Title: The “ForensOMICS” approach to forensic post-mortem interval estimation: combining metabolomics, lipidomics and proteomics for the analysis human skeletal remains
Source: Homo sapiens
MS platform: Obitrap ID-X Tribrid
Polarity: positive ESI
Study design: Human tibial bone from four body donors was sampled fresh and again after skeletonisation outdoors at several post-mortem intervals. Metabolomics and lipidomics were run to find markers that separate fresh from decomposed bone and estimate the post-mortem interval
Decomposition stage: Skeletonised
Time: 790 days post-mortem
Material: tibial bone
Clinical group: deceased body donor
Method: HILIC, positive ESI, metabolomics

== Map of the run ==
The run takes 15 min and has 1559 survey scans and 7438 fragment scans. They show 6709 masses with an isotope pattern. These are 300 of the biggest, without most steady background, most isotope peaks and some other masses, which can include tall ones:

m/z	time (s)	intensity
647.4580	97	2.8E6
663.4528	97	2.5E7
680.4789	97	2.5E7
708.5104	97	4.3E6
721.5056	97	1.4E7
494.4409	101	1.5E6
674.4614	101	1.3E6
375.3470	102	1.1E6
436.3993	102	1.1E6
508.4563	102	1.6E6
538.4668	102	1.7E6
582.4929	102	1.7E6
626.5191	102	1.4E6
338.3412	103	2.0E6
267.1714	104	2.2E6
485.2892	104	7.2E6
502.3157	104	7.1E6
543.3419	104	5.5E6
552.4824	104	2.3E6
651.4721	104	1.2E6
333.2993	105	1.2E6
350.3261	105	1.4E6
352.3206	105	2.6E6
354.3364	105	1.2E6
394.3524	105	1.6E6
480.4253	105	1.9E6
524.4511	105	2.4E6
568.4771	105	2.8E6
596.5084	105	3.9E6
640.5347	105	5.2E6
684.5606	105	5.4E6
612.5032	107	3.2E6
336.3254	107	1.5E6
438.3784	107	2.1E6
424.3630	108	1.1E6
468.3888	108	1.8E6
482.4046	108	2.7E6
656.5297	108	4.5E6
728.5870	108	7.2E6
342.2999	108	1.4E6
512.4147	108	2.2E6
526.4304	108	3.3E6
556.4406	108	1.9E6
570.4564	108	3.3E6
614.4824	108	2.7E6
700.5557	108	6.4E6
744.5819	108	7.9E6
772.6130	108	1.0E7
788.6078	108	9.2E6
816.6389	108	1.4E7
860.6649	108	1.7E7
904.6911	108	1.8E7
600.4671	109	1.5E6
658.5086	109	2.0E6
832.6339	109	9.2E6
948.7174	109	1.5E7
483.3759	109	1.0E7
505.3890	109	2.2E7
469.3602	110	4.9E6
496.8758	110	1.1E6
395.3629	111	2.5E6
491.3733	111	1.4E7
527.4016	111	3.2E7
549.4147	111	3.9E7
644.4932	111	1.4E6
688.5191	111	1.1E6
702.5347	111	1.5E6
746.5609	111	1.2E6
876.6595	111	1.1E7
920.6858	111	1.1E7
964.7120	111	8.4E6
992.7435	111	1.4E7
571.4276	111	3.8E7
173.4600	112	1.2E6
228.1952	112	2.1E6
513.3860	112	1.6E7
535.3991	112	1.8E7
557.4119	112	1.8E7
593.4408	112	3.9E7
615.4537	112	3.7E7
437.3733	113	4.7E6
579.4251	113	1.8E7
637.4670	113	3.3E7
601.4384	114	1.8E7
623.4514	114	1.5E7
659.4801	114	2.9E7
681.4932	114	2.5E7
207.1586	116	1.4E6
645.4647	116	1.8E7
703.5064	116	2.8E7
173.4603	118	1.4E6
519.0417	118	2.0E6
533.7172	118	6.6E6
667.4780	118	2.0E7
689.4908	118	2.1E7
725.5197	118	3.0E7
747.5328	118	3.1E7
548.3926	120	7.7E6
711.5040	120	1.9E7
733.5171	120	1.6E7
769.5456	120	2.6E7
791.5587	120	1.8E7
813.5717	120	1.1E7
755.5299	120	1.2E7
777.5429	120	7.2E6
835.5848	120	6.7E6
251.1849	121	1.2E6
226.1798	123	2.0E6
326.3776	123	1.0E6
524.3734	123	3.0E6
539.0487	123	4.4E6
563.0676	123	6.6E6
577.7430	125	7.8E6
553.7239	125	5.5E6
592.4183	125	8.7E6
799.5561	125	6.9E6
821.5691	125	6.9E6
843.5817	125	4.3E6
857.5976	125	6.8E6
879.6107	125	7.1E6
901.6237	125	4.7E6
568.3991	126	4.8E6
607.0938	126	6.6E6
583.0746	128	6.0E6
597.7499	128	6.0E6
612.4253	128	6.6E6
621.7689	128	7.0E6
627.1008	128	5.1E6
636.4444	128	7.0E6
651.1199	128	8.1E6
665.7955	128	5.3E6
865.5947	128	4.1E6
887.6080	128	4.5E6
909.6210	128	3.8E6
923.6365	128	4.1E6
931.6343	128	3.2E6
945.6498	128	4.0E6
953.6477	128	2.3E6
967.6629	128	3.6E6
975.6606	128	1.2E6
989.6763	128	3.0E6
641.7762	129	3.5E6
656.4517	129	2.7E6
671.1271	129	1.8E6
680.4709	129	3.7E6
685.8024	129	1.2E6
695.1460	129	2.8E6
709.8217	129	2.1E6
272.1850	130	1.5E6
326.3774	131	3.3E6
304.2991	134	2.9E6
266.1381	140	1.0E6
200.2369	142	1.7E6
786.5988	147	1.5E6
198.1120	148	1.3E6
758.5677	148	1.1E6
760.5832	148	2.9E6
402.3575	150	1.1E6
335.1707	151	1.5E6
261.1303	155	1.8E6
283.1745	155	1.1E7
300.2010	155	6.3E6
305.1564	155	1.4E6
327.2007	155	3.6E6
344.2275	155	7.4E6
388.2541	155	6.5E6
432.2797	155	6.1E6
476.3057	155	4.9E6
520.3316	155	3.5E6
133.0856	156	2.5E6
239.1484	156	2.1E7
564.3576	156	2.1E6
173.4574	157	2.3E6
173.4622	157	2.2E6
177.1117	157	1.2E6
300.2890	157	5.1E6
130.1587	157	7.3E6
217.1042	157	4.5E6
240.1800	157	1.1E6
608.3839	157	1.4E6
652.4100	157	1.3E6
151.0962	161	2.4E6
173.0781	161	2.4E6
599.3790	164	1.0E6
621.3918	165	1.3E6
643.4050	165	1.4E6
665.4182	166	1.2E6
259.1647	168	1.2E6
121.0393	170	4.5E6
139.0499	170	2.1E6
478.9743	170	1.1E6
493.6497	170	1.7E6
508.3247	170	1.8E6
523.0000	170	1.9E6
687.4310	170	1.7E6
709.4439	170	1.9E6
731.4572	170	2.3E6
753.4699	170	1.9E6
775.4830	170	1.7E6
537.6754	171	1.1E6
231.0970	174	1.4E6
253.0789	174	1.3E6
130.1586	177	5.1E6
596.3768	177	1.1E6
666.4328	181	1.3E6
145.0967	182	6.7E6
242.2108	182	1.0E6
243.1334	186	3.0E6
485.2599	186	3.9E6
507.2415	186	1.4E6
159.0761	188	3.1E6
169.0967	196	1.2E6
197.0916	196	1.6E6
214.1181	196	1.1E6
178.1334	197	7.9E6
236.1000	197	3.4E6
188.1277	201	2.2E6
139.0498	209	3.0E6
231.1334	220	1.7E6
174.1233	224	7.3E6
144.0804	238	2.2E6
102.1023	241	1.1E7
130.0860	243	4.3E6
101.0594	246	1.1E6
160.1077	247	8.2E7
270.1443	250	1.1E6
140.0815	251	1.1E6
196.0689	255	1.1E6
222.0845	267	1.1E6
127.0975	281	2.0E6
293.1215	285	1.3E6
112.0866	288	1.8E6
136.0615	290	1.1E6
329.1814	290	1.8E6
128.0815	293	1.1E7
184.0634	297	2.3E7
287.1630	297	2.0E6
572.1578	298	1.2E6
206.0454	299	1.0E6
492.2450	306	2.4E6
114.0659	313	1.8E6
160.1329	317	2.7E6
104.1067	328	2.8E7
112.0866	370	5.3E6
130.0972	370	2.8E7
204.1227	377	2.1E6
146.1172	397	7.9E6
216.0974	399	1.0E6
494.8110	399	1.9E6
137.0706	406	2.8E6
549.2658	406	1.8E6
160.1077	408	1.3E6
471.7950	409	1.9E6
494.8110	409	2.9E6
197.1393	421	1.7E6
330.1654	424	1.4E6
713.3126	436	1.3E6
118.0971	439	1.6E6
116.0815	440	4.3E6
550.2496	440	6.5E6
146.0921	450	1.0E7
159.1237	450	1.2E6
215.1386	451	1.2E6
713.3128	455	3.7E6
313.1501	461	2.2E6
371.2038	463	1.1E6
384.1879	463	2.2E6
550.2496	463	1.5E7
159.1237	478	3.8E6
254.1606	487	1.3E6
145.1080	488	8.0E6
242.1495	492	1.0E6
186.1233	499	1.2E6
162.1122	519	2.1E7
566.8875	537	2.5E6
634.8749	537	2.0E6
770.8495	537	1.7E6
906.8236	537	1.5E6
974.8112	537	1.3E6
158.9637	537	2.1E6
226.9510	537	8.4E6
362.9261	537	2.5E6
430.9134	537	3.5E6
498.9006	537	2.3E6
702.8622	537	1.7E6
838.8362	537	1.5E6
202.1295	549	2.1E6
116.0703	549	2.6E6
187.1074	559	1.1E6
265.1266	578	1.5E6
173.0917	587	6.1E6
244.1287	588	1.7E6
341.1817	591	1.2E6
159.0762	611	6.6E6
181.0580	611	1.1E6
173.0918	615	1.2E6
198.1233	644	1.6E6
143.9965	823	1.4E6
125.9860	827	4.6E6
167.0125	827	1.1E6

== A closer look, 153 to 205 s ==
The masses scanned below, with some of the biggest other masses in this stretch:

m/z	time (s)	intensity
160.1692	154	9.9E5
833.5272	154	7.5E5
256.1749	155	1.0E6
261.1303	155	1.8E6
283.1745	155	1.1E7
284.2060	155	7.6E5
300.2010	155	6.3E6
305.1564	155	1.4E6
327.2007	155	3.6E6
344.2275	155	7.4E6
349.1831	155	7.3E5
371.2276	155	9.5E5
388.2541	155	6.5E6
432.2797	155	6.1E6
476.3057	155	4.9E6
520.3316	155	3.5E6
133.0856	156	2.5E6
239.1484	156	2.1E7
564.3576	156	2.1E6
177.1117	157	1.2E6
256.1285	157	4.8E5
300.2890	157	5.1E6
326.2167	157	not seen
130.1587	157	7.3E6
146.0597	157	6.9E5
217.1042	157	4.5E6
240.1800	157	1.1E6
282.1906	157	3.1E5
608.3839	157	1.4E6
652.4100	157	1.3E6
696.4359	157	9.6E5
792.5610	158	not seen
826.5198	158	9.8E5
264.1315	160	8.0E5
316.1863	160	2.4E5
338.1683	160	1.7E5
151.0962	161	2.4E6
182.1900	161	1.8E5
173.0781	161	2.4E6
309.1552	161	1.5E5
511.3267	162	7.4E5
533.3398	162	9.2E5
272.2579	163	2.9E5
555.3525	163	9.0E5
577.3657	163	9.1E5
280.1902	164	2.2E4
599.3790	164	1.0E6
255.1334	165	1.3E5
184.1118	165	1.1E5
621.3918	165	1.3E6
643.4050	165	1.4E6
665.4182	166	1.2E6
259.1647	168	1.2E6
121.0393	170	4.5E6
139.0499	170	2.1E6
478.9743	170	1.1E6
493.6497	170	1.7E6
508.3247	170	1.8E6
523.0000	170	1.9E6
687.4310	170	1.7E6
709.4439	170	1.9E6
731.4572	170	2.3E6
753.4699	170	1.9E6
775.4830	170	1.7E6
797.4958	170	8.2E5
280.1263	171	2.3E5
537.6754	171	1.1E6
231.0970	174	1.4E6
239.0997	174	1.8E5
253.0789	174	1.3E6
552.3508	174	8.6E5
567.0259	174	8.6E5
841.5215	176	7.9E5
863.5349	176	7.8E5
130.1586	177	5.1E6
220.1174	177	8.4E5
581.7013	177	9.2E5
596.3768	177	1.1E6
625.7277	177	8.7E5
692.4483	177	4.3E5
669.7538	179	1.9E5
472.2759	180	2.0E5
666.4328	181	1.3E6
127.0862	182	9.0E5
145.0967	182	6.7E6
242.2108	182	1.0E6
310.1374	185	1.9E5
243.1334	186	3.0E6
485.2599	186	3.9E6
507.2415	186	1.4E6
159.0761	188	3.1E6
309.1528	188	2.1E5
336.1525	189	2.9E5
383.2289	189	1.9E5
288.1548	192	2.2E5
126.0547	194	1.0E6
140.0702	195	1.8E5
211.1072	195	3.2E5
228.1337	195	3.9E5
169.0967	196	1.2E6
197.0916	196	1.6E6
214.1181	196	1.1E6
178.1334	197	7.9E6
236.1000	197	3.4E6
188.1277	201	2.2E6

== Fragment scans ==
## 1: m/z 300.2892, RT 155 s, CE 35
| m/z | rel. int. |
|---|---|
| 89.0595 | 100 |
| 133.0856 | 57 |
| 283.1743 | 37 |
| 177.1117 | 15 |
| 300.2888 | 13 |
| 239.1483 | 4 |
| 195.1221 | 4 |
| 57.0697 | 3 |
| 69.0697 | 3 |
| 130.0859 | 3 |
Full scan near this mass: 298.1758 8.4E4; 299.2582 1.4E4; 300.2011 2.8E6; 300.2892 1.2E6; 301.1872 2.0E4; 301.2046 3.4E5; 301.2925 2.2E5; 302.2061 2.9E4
The ion is C18H38NO2+. The spectrum may be mixed.

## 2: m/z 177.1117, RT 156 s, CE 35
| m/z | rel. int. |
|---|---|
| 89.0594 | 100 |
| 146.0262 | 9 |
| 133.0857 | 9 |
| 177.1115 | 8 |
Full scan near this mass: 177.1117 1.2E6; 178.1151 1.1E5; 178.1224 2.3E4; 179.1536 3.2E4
Assigned product ions: 133.0857 C6H13O3+, 89.0594 C4H9O2+. The ion is C8H17O4+.

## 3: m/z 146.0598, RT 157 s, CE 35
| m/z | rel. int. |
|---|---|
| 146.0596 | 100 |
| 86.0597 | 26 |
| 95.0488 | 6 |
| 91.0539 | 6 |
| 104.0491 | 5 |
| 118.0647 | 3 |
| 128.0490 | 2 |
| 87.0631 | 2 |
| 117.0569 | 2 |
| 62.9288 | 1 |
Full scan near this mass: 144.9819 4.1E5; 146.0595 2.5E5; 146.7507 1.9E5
Neutral losses: CO to 118.0647, C2H2O to 104.0491. Fragment formulas: 104.0491 C7H6N+, 91.0539 C7H7+. The ion is C9H8NO+.

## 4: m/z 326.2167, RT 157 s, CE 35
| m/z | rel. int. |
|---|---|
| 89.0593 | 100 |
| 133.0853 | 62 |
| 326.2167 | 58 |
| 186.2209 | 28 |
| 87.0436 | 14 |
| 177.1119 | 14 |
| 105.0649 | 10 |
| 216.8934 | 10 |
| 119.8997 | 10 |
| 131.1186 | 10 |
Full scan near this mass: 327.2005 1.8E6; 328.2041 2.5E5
Assigned ions: 186.2209 C12H28N+, 177.1119 C8H17O4+, 133.0853 C6H13O3+, 89.0593 C4H9O2+, 87.0436 C4H7O2+. The ion is C14H32NO7+.

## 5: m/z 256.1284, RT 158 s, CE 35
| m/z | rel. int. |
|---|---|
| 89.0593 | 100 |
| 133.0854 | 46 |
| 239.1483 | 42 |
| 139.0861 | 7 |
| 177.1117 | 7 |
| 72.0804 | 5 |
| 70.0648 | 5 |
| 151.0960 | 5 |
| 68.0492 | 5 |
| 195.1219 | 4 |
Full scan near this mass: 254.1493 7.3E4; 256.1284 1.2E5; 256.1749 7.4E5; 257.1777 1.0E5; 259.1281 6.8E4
Assigned ions: 139.0861 C7H11N2O+, 133.0854 C6H13O3+, 89.0593 C4H9O2+, 72.0804 C4H10N+. Ion formula probably C11H18N3O4+. The spectrum may be mixed.

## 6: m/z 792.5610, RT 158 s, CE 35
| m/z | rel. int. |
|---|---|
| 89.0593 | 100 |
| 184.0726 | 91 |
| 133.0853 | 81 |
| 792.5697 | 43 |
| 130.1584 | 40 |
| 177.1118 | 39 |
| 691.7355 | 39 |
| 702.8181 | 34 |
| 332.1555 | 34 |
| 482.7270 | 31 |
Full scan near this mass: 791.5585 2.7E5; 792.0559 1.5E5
Not annotated.

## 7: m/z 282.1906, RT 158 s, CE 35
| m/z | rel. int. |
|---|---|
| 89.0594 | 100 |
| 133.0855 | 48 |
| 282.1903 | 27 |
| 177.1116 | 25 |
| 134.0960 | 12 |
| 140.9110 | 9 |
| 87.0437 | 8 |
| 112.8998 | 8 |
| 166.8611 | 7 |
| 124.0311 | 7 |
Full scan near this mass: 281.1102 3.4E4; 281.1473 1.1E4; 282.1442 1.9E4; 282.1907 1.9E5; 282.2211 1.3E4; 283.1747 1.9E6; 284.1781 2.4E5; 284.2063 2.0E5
Fragment formulas: 177.1116 C8H17O4+, 133.0855 C6H13O3+, 89.0594 C4H9O2+, 87.0437 C4H7O2+. [M+NH4]+ of C12H24O6, probably 18-Crown-6, C1COCCOCCOCCOCCOCCO1. Likely class: Organooxygen compounds.
Candidates for C12H24O6 [M+NH4]+, with the chance of each: 18-Crown-6, C1COCCOCCOCCOCCOCCO1: 78%; something else: 22%

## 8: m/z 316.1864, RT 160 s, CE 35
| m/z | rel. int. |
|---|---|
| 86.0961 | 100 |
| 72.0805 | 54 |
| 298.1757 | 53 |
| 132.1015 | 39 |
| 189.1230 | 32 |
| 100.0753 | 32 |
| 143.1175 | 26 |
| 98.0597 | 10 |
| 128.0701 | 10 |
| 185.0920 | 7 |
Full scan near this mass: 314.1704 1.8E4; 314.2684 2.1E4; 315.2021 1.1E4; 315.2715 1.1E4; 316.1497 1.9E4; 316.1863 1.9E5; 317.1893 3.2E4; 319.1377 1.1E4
Assigned product ions: 298.1757 C14H24N3O4+, 132.1015 C6H14NO2+, 86.0961 C5H12N+, 72.0805 C4H10N+. Ion C14H26N3O5+, likely [M+H]+ of C14H25N3O5; structure open. Likely class: Carboxylic acids and derivatives.

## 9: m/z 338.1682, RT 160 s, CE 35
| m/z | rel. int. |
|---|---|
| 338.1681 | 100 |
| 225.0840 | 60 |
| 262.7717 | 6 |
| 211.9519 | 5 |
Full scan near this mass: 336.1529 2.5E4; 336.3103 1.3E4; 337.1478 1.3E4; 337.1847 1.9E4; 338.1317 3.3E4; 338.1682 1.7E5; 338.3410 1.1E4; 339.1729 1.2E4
Elutes with scan 8, and together they fit one molecule, C14H25N3O5, as [M+H]+ there and [M+Na]+ here. That would make the ion C14H25N3NaO5+.

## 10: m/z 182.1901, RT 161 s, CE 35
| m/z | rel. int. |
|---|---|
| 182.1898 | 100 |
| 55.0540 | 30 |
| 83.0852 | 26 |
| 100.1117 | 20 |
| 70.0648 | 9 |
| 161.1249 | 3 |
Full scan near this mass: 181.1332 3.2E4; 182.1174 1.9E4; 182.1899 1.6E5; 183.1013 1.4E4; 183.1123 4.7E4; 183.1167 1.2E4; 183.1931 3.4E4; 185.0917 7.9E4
Assigned ions: 83.0852 C6H11+, 55.0540 C4H7+. The ion is C12H24N+.

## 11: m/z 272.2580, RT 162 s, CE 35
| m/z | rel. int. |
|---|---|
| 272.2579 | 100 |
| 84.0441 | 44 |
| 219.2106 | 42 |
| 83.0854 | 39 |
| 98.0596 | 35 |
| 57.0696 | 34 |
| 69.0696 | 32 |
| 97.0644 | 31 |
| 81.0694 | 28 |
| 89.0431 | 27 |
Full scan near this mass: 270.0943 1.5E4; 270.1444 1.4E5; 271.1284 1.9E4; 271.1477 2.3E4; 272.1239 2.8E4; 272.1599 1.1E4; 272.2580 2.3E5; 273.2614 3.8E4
The ion is C16H34NO2+.

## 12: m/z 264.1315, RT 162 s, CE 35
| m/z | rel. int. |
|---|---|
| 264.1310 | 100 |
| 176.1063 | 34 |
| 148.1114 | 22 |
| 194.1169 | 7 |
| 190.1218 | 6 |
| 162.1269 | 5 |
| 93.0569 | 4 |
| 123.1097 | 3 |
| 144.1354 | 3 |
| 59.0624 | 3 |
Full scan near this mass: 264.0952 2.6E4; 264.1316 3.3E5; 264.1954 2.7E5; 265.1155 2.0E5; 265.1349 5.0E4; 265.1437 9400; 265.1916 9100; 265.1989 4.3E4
The ion is C11H19N3NaO3+. Likely class: Carboxylic acids and derivatives. This ion alone may not settle the call.

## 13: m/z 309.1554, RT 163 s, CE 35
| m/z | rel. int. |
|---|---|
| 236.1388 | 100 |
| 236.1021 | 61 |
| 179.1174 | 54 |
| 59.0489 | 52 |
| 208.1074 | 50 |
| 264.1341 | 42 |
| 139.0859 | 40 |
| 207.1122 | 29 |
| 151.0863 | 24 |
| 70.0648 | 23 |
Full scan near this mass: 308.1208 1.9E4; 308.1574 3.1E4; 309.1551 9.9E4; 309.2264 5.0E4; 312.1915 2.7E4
Neutral losses: CH3NO to 264.1341. Formula candidates: C14H21N4O4+ 0.70. The first would be C14H20N4O4 as [M+H]+. Assuming C14H21N4O4+: assigned ions: 236.1388 C12H18N3O2+, 236.1021 C11H14N3O3+, 179.1174 C10H15N2O+, 59.0489 C3H7O+.

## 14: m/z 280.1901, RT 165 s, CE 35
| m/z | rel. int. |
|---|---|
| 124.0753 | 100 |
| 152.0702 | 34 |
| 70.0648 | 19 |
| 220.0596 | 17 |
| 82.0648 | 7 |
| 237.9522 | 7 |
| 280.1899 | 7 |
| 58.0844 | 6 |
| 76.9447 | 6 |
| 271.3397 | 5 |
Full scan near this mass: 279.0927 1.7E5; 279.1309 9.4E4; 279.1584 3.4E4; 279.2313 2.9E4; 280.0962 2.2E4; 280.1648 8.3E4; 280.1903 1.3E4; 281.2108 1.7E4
Peaks explained: 152.0702 C8H10NO2+, 124.0753 C7H10NO+, 82.0648 C5H8N+, 70.0648 C4H8N+. The ion is C16H26NO3+.

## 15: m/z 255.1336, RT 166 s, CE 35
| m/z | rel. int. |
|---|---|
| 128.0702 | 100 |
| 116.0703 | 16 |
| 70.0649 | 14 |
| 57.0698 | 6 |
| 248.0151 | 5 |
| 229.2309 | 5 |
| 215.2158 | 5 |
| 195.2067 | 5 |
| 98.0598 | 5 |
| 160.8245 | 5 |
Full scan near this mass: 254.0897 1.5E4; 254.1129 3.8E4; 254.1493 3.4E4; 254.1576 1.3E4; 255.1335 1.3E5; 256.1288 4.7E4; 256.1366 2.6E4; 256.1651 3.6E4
The ion is C12H19N2O4+.

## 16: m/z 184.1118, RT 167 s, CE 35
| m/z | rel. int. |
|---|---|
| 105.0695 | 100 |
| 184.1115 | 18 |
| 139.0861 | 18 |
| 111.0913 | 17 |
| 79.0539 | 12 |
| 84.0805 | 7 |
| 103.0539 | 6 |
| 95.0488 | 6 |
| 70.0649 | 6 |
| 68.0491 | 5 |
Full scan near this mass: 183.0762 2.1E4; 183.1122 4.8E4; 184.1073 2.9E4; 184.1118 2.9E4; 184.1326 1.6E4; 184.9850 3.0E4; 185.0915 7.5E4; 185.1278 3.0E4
Peaks explained: 105.0695 C8H9+, 84.0805 C5H10N+, 79.0539 C6H7+. Ion C13H14N+, likely [M]+ of C13H14N; structure open.
Candidates for C13H14N [M]+, with the chance of each: 1-[(3-methylphenyl)methyl]pyridin-1-ium, Cc1cccc(C[n+]2ccccc2)c1: 10%; 1-(2-phenylethyl)pyridin-1-ium, c1ccc(CC[n+]2ccccc2)cc1: 3%; something else: 87%

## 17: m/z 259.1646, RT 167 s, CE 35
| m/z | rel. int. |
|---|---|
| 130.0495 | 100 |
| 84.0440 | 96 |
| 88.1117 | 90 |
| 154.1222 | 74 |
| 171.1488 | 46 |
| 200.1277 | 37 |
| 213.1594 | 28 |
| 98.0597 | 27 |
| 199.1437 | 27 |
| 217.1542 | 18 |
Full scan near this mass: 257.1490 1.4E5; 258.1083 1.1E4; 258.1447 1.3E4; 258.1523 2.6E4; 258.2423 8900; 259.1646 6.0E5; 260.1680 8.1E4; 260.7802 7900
Peaks explained: 154.1222 C9H16NO+, 130.0495 C5H8NO3+, 88.1117 C5H14N+, 84.0440 C4H6NO+. Ion C12H23N2O4+, likely [M+H]+ of C12H22N2O4; structure open. Likely class: Carboxylic acids and derivatives.
Candidates for C12H22N2O4 [M+H]+, with the chance of each: CCCCCNC(=O)CCC(NC(C)=O)C(=O)O (in silico): 9%; CC(=O)NC(CCC(=O)NCCC(C)C)C(=O)O (in silico): 4%; something else: 87%

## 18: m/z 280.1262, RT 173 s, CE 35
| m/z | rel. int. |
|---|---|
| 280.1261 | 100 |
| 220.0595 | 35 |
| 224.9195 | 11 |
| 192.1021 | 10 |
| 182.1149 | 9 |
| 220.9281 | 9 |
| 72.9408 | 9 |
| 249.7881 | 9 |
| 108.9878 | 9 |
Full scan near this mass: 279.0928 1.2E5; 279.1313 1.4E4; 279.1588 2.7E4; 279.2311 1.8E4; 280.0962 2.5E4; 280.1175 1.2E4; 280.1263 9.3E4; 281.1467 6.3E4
Ion formula probably C11H19N3NaO4+. This ion alone may not settle the call.

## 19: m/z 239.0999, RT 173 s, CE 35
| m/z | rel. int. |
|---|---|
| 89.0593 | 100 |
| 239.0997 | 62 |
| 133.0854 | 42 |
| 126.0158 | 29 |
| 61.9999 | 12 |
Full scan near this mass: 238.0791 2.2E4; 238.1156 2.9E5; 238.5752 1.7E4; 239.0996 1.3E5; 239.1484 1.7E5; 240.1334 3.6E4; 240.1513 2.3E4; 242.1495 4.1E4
Fragments: 133.0854 C6H13O3+, 89.0593 C4H9O2+. Ion formula probably C9H16N2NaO4+. The spectrum may be mixed.
Candidates for C9H16N2O4 [M+Na]+, with the chance of each: 1,3-bis(2-hydroxyethyl)-5,5-dimethylimidazolidine-2,4-dione, CC1(C)C(=O)N(CCO)C(=O)N1CCO: 16%; something else: 84%

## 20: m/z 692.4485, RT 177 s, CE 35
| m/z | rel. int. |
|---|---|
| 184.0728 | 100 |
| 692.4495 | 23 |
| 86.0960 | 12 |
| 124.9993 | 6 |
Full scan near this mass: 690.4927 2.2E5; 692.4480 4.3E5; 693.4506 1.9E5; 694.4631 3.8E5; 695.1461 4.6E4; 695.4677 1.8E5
Peaks explained: 184.0728 C5H15NO4P+, 86.0960 C5H12N+. Ion formula probably C35H67NO10P+.

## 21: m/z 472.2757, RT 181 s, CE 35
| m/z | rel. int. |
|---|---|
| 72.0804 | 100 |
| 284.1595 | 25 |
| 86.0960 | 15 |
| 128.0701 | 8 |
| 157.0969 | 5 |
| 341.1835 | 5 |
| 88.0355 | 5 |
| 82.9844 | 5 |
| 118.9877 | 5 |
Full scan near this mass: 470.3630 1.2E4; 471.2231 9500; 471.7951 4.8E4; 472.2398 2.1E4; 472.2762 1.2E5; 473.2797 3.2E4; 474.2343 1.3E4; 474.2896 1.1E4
No annotation.

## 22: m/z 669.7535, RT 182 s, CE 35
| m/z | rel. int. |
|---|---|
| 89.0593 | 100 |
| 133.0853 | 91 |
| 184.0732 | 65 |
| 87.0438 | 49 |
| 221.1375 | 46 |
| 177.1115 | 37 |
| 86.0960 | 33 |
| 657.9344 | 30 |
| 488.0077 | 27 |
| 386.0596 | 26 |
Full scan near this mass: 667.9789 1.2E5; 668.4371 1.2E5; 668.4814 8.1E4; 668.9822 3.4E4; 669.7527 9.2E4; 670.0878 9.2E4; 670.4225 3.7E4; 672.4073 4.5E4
No confident match or formula.

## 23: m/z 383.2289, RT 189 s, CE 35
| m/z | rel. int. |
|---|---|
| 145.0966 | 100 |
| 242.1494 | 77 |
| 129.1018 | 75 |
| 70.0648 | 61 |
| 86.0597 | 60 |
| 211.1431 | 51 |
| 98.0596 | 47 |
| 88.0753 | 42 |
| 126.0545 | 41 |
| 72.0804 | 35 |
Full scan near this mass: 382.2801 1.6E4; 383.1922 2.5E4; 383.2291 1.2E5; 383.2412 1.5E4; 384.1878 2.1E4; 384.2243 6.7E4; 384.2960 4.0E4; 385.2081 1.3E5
Formula candidates: C18H31N4O5+ 0.12.

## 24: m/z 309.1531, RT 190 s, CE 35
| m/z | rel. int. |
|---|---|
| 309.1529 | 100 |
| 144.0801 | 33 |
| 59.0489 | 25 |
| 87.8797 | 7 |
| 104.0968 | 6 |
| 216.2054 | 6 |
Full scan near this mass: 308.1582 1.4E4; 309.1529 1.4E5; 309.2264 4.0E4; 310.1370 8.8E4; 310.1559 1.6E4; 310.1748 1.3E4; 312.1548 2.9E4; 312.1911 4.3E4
No annotation.

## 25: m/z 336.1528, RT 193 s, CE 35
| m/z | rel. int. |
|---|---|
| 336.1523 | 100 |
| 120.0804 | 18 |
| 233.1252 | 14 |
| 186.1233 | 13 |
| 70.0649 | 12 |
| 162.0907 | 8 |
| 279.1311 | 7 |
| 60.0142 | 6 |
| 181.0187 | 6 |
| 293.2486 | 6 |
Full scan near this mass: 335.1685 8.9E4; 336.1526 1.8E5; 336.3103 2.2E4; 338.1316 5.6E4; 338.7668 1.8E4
Ion C14H23N3NaO5+, likely [M+Na]+ of C14H23N3O5; structure open. This ion alone may not settle the call.

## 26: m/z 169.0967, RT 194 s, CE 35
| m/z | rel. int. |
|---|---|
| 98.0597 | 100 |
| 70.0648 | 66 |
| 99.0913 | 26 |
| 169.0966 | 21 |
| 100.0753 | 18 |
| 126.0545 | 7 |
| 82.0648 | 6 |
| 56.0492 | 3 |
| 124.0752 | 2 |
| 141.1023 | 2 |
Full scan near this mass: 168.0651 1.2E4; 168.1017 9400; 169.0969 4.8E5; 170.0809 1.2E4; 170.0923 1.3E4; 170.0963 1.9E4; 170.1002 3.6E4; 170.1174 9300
Assigned ions: 99.0913 C5H11N2+, 98.0597 C5H8NO+, 70.0648 C4H8N+. The ion is C8H13N2O2+.

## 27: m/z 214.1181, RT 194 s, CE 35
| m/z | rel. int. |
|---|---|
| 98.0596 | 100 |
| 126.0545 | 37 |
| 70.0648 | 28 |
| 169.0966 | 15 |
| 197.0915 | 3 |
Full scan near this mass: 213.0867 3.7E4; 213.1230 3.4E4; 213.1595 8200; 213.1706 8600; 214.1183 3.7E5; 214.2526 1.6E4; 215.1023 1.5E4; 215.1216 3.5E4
Peaks explained: 126.0545 C6H8NO2+, 98.0596 C5H8NO+, 70.0648 C4H8N+. Ion C9H16N3O3+, likely [M+H]+ of C9H15N3O3; structure open. Likely class: Carboxylic acids and derivatives.
Candidates for C9H15N3O3 [M+H]+, with the chance of each: CC(NC(=O)C1CCCN1C=O)C(N)=O (in silico): 13%; 2-[[2-(2-oxopyrrolidin-1-yl)acetyl]amino]propanamide, CC(NC(=O)CN1CCCC1=O)C(N)=O: 8%; something else: 79%

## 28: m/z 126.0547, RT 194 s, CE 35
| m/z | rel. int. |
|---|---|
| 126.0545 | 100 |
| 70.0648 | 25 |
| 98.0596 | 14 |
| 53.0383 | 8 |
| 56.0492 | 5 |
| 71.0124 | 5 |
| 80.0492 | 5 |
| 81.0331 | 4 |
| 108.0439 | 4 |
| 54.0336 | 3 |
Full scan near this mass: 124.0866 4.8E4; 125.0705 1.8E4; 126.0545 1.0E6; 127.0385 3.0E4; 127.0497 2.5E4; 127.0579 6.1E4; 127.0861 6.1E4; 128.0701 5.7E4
Fragment formulas: 98.0596 C5H8NO+, 70.0648 C4H8N+, 53.0383 C4H5+. The ion is C6H8NO2+.

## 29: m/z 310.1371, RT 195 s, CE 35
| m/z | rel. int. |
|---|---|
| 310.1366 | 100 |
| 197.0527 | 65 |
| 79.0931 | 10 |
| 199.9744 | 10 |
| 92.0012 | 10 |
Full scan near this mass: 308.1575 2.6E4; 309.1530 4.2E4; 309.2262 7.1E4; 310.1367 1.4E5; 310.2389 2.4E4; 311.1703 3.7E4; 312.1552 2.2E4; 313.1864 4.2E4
Ion C12H21N3NaO5+, likely [M+Na]+ of C12H21N3O5; structure open. This ion alone may not settle the call.

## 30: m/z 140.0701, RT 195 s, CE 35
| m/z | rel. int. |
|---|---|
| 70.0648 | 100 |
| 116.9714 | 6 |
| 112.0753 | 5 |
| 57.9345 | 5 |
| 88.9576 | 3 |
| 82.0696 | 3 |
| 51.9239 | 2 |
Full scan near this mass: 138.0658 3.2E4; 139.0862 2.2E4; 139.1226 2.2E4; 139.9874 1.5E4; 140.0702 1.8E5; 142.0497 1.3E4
Assigned ions: 112.0753 C6H10NO+, 70.0648 C4H8N+. The ion is C7H10NO2+. Possibly formed in the source.

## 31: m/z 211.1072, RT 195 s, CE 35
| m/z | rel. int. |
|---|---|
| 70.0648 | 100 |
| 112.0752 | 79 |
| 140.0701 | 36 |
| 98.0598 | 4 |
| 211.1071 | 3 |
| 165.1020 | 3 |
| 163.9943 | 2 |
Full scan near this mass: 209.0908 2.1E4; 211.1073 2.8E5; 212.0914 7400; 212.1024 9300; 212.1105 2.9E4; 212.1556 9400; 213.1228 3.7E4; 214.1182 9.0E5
Assigned ions: 140.0701 C7H10NO2+, 112.0752 C6H10NO+, 70.0648 C4H8N+. The ion is C10H15N2O3+. Likely class: Carboxylic acids and derivatives.
Candidates for C10H16N2O4 [M+H-H2O]+, with the chance of each: CC(=O)N1CCCC1C(=O)NC(C)C(=O)O (in silico): 15%; something else: 85%

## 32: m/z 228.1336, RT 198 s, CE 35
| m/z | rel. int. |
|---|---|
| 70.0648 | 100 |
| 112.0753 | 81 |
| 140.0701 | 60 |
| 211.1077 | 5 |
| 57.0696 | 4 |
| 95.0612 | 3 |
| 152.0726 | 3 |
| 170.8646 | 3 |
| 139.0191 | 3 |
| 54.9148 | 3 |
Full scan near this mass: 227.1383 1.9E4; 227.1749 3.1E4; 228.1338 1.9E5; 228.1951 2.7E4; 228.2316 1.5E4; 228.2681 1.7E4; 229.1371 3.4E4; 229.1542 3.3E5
Assigned ions: 211.1077 C10H15N2O3+, 140.0701 C7H10NO2+, 112.0753 C6H10NO+, 70.0648 C4H8N+. Ion C10H18N3O3+, likely [M+H]+ of C10H17N3O3; structure open. Likely class: Carboxylic acids and derivatives.
Candidates for C10H17N3O3 [M+H]+, with the chance of each: CC(=O)N1CCCC1C(=O)NC(C)C(N)=O (in silico): 16%; something else: 84%

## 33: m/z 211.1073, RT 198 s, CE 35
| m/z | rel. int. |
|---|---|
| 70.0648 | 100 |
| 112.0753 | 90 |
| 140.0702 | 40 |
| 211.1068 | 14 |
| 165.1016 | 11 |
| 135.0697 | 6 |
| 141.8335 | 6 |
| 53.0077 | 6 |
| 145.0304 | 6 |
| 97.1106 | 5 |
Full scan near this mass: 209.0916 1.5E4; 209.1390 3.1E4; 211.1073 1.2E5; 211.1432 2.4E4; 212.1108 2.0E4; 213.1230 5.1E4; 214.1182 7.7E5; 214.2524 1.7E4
Peaks explained: 165.1016 C9H13N2O+, 140.0702 C7H10NO2+, 112.0753 C6H10NO+, 70.0648 C4H8N+. The ion is C10H15N2O3+. Likely class: Carboxylic acids and derivatives.
Candidates for C10H16N2O4 [M+H-H2O]+, with the chance of each: CC(=O)N1CCCC1C(=O)NC(C)C(=O)O (in silico): 15%; something else: 85%

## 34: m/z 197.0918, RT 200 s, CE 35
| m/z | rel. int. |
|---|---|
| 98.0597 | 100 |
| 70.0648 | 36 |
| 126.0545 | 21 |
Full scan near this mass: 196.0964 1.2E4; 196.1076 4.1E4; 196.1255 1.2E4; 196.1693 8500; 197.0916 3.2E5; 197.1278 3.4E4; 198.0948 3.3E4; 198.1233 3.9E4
Elutes with scan 27, and together they fit one molecule, C9H15N3O3, as [M+H]+ there and [M+H-NH3]+ here. So this ion is probably C9H13N2O3+.
Candidates for C9H14N2O4 [M+H-H2O]+, with the chance of each: 2-[[2-(2-oxopyrrolidin-1-yl)acetyl]amino]propanoic acid, CC(NC(=O)CN1CCCC1=O)C(=O)O: 23%; something else: 77%

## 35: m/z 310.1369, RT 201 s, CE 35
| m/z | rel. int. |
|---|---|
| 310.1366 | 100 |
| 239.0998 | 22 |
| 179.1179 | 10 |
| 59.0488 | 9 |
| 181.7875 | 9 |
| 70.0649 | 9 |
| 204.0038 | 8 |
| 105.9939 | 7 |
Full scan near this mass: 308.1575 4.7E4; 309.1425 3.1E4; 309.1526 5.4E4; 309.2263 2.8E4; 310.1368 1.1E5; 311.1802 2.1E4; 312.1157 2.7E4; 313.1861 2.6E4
Assigned ions: 239.0998 C9H16N2NaO4+, 179.1179 C10H15N2O+, 70.0649 C4H8N+, 59.0488 C3H7O+. Ion formula probably C12H21N3NaO5+.
Candidates for C12H21N3O5 [M+Na]+, with the chance of each: COC(=O)C(CO)NC(=O)C1CCCN1C(=O)C(C)N (in silico): 7%; COCC(=O)NC1CCN(C(=O)CCN)C(C(=O)O)C1: 5%; something else: 88%

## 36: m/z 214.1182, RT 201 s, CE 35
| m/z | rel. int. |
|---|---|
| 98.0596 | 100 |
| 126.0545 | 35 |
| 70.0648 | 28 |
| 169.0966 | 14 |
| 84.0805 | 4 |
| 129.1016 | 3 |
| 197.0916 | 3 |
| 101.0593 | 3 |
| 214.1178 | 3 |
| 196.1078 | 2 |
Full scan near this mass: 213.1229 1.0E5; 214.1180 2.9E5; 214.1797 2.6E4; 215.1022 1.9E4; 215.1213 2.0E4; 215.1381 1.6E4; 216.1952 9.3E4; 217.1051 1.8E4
Fragment formulas: 126.0545 C6H8NO2+, 98.0596 C5H8NO+. Ion C9H16N3O3+, likely [M+H]+ of C9H15N3O3; structure open. Likely class: Carboxylic acids and derivatives.
Candidates for C9H15N3O3 [M+H]+, with the chance of each: CC(NC(=O)C1CCCN1C=O)C(N)=O (in silico): 13%; 2-[[2-(2-oxopyrrolidin-1-yl)acetyl]amino]propanamide, CC(NC(=O)CN1CCCC1=O)C(N)=O: 8%; something else: 79%

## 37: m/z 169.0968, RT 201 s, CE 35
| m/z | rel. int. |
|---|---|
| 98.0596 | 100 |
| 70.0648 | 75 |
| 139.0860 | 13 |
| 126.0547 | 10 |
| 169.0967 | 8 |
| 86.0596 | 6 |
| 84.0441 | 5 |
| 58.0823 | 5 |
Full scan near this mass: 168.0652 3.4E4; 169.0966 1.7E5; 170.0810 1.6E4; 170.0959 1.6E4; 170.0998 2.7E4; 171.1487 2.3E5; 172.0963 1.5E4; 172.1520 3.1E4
Appears at about the same time as scan 27, which has this ion among its fragments, so it may be a piece broken off in the ion source. From this scan alone: Assigned product ions: 139.0860 C7H11N2O+, 126.0547 C6H8NO2+, 98.0596 C5H8NO+, 70.0648 C4H8N+. The ion is C8H13N2O2+.

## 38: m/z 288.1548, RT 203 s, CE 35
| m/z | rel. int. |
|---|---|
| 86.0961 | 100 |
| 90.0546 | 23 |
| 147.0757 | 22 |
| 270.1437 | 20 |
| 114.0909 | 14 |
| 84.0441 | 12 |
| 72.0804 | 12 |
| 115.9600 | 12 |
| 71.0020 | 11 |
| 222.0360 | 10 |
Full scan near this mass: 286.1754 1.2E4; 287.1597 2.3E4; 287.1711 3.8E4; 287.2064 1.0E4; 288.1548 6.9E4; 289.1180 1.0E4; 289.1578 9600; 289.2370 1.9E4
Assigned product ions: 270.1437 C12H20N3O4+, 147.0757 C5H11N2O3+, 90.0546 C3H8NO2+, 86.0961 C5H12N+. Ion C12H22N3O5+, likely [M+H]+ of C12H21N3O5; structure open.
Candidates for C12H21N3O5 [M+H]+, with the chance of each: CC(C)CC(NC=O)C(=O)NCC(=O)NC(C)C(=O)O (in silico): 8%; CCC(C)C(NC=O)C(=O)NCC(=O)NC(C)C(=O)O (in silico): 3%; something else: 89%

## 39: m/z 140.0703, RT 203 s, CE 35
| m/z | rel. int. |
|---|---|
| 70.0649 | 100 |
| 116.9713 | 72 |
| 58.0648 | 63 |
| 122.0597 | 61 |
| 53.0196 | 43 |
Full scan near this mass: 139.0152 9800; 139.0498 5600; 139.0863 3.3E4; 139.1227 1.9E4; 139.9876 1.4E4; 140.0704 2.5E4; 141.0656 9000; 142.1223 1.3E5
Comes out with scan 31, which has this ion among its fragments, so it may be a piece formed before the scan. From this scan alone: Fragments: 70.0649 C4H8N+, 58.0648 C3H8N+. The ion is C7H10NO2+.

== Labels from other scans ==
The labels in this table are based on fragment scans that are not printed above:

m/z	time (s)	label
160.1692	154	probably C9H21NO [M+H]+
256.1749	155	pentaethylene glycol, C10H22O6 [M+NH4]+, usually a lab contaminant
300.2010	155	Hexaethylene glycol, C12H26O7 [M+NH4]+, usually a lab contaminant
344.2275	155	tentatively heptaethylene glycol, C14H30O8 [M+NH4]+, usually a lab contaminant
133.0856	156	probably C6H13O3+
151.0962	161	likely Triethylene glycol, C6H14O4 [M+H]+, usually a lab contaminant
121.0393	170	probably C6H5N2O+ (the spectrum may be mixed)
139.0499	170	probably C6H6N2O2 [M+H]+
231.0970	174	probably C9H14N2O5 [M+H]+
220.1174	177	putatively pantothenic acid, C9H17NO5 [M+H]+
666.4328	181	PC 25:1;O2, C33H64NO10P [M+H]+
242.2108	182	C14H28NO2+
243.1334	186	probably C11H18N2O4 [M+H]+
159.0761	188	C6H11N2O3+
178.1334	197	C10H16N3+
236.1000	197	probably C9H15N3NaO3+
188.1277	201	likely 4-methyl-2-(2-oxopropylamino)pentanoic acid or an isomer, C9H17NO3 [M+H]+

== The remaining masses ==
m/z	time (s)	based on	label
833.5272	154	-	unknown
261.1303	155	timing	probably [M+Na]+ of the molecule that gives 256.1749 (pentaethylene glycol), usually a lab contaminant
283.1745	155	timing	probably [M+H]+ of the molecule that gives 300.2010 (Hexaethylene glycol), usually a lab contaminant
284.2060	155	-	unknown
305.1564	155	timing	probably [M+Na]+ of the molecule that gives 300.2010 (Hexaethylene glycol), usually a lab contaminant
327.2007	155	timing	probably [M+H]+ of the molecule that gives 344.2275 (tentatively heptaethylene glycol), usually a lab contaminant
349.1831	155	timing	probably [M+Na]+ of the molecule that gives 344.2275 (tentatively heptaethylene glycol), usually a lab contaminant
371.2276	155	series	probably a PEG-type polymer or detergent, in a series with steps of C2H4O
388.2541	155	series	probably a PEG-type polymer or detergent, in a series with steps of C2H4O
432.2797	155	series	probably a PEG-type polymer or detergent, in a series with steps of C2H4O
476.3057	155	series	probably a PEG-type polymer or detergent, in a series with steps of C2H4O
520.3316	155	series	probably a PEG-type polymer or detergent, in a series with steps of C2H4O
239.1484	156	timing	probably [M+H]+ of the molecule that gives 256.1749 (pentaethylene glycol), usually a lab contaminant
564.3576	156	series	probably a PEG-type polymer or detergent, in a series with steps of C2H4O
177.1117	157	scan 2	C8H17O4+
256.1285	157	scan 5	tentatively C11H18N3O4+ (the spectrum may be mixed)
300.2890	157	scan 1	probably C18H38NO2+ (the spectrum may be mixed)
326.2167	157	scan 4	C14H32NO7+ (not in the survey scan, so doubtful)
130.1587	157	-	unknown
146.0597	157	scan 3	probably C9H8NO+
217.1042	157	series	probably a PEG-type polymer or detergent, in a series with steps of C2H4O
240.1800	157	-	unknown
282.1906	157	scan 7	likely 18-Crown-6, C12H24O6 [M+NH4]+, usually a lab contaminant
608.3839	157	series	probably a PEG-type polymer or detergent, in a series with steps of C2H4O
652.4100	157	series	probably a PEG-type polymer or detergent, in a series with steps of C2H4O
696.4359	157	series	probably a PEG-type polymer or detergent, in a series with steps of C2H4O
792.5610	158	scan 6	unknown
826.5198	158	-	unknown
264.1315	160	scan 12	probably C11H19N3NaO3+
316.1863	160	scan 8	probably C14H25N3O5 [M+H]+
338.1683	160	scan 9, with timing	probably [M+Na]+ of the molecule that gives 316.1863 (C14H25N3O5)
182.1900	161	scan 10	C12H24N+
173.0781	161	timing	probably [M+Na]+ of the molecule that gives 151.0962 (likely Triethylene glycol), usually a lab contaminant
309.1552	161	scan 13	unknown
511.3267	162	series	probably a PEG-type polymer or detergent, in a series with steps of C2H4O
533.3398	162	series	probably a PEG-type polymer or detergent, in a series with steps of C2H4O
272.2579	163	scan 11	C16H34NO2+
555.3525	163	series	probably a PEG-type polymer or detergent, in a series with steps of C2H4O
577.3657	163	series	probably a PEG-type polymer or detergent, in a series with steps of C2H4O
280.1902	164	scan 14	C16H26NO3+
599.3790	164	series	probably a PEG-type polymer or detergent, in a series with steps of C2H4O
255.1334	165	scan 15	C12H19N2O4+
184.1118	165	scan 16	probably C13H14N [M]+
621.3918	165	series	probably a PEG-type polymer or detergent, in a series with steps of C2H4O
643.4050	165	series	probably a PEG-type polymer or detergent, in a series with steps of C2H4O
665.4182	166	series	probably a PEG-type polymer or detergent, in a series with steps of C2H4O
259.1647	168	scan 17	probably C12H22N2O4 [M+H]+
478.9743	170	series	probably a PEG-type polymer or detergent, in a series with steps of C2H4O
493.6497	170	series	probably a PEG-type polymer or detergent, in a series with steps of C2H4O
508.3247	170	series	probably a PEG-type polymer or detergent, in a series with steps of C2H4O
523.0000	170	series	probably a PEG-type polymer or detergent, in a series with steps of C2H4O
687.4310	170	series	probably a PEG-type polymer or detergent, in a series with steps of C2H4O
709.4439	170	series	probably a PEG-type polymer or detergent, in a series with steps of C2H4O
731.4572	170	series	probably a PEG-type polymer or detergent, in a series with steps of C2H4O
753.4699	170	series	probably a PEG-type polymer or detergent, in a series with steps of C2H4O
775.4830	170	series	probably a PEG-type polymer or detergent, in a series with steps of C2H4O
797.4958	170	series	probably a PEG-type polymer or detergent, in a series with steps of C2H4O
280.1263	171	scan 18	tentatively C11H19N3NaO4+
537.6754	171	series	probably a PEG-type polymer or detergent, in a series with steps of C2H4O
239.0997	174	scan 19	tentatively C9H16N2NaO4+ (the spectrum may be mixed)
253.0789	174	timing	probably [M+Na]+ of the molecule that gives 231.0970 (C9H14N2O5)
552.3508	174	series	probably a PEG-type polymer or detergent, in a series with steps of C2H4O
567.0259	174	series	probably a PEG-type polymer or detergent, in a series with steps of C2H4O
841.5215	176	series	probably a PEG-type polymer or detergent, in a series with steps of C2H4O
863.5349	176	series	probably a PEG-type polymer or detergent, in a series with steps of C2H4O
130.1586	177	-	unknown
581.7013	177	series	probably a PEG-type polymer or detergent, in a series with steps of C2H4O
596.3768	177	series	probably a PEG-type polymer or detergent, in a series with steps of C2H4O
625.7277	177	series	probably a PEG-type polymer or detergent, in a series with steps of C2H4O
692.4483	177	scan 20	tentatively C35H67NO10P+
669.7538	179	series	probably a PEG-type polymer or detergent, in a series with steps of C2H4O
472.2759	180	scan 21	unknown
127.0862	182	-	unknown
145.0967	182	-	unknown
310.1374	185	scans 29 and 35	probably C12H21N3O5 [M+Na]+
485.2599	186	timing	probably [2M+H]+ of the molecule that gives 243.1334 (C11H18N2O4)
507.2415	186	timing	probably [2M+Na]+ of the molecule that gives 243.1334 (C11H18N2O4)
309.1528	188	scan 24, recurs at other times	unknown (perhaps background, or a peak's tail)
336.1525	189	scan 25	probably C14H23N3O5 [M+Na]+
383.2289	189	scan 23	unknown
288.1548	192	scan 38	probably C12H21N3O5 [M+H]+
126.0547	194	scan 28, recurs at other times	C6H8NO2+ (perhaps background, or a peak's tail)
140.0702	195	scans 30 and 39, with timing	C7H10NO2+, probably an in-source fragment of the molecule that gives 211.1072 (C10H15N2O3+)
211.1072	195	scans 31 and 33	C10H15N2O3+
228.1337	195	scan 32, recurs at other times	probably C10H17N3O3 [M+H]+ (perhaps background, or a peak's tail)
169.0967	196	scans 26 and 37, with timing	C8H13N2O2+, probably an in-source fragment of the molecule that gives 214.1181 (C9H15N3O3)
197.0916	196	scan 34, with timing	probably [M+H-NH3]+ of the molecule that gives 214.1181 (C9H15N3O3)
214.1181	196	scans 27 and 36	probably C9H15N3O3 [M+H]+

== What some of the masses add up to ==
- At 155 s, 3 masses probably come from one molecule, Hexaethylene glycol (C12H26O7), usually a lab contaminant: 300.2010 [M+NH4]+, 283.1745 [M+H]+ and 305.1564 [M+Na]+.
- At 155 s, 3 masses probably come from one molecule, pentaethylene glycol (C10H22O6), usually a lab contaminant: 256.1749 [M+NH4]+, 239.1484 [M+H]+ and 261.1303 [M+Na]+.
- At 155 s, 3 masses probably come from one molecule, tentatively heptaethylene glycol (C14H30O8), usually a lab contaminant: 344.2275 [M+NH4]+, 327.2007 [M+H]+ and 349.1831 [M+Na]+.
- At 160 s, 2 masses probably come from one molecule, C14H25N3O5: 316.1863 [M+H]+ and 338.1683 [M+Na]+.
- At 161 s, 2 masses probably come from one molecule, likely Triethylene glycol (C6H14O4), usually a lab contaminant: 151.0962 [M+H]+ and 173.0781 [M+Na]+.
- At 174 s, 2 masses probably come from one molecule, C9H14N2O5: 231.0970 [M+H]+ and 253.0789 [M+Na]+.
- At 186 s, 3 masses probably come from one molecule, C11H18N2O4: 243.1334 [M+H]+, 485.2599 [2M+H]+ and 507.2415 [2M+Na]+.
- At 196 s, 3 masses probably come from one molecule, C9H15N3O3: 214.1181 [M+H]+, 197.0916 [M+H-NH3]+ and 169.0967 fragment.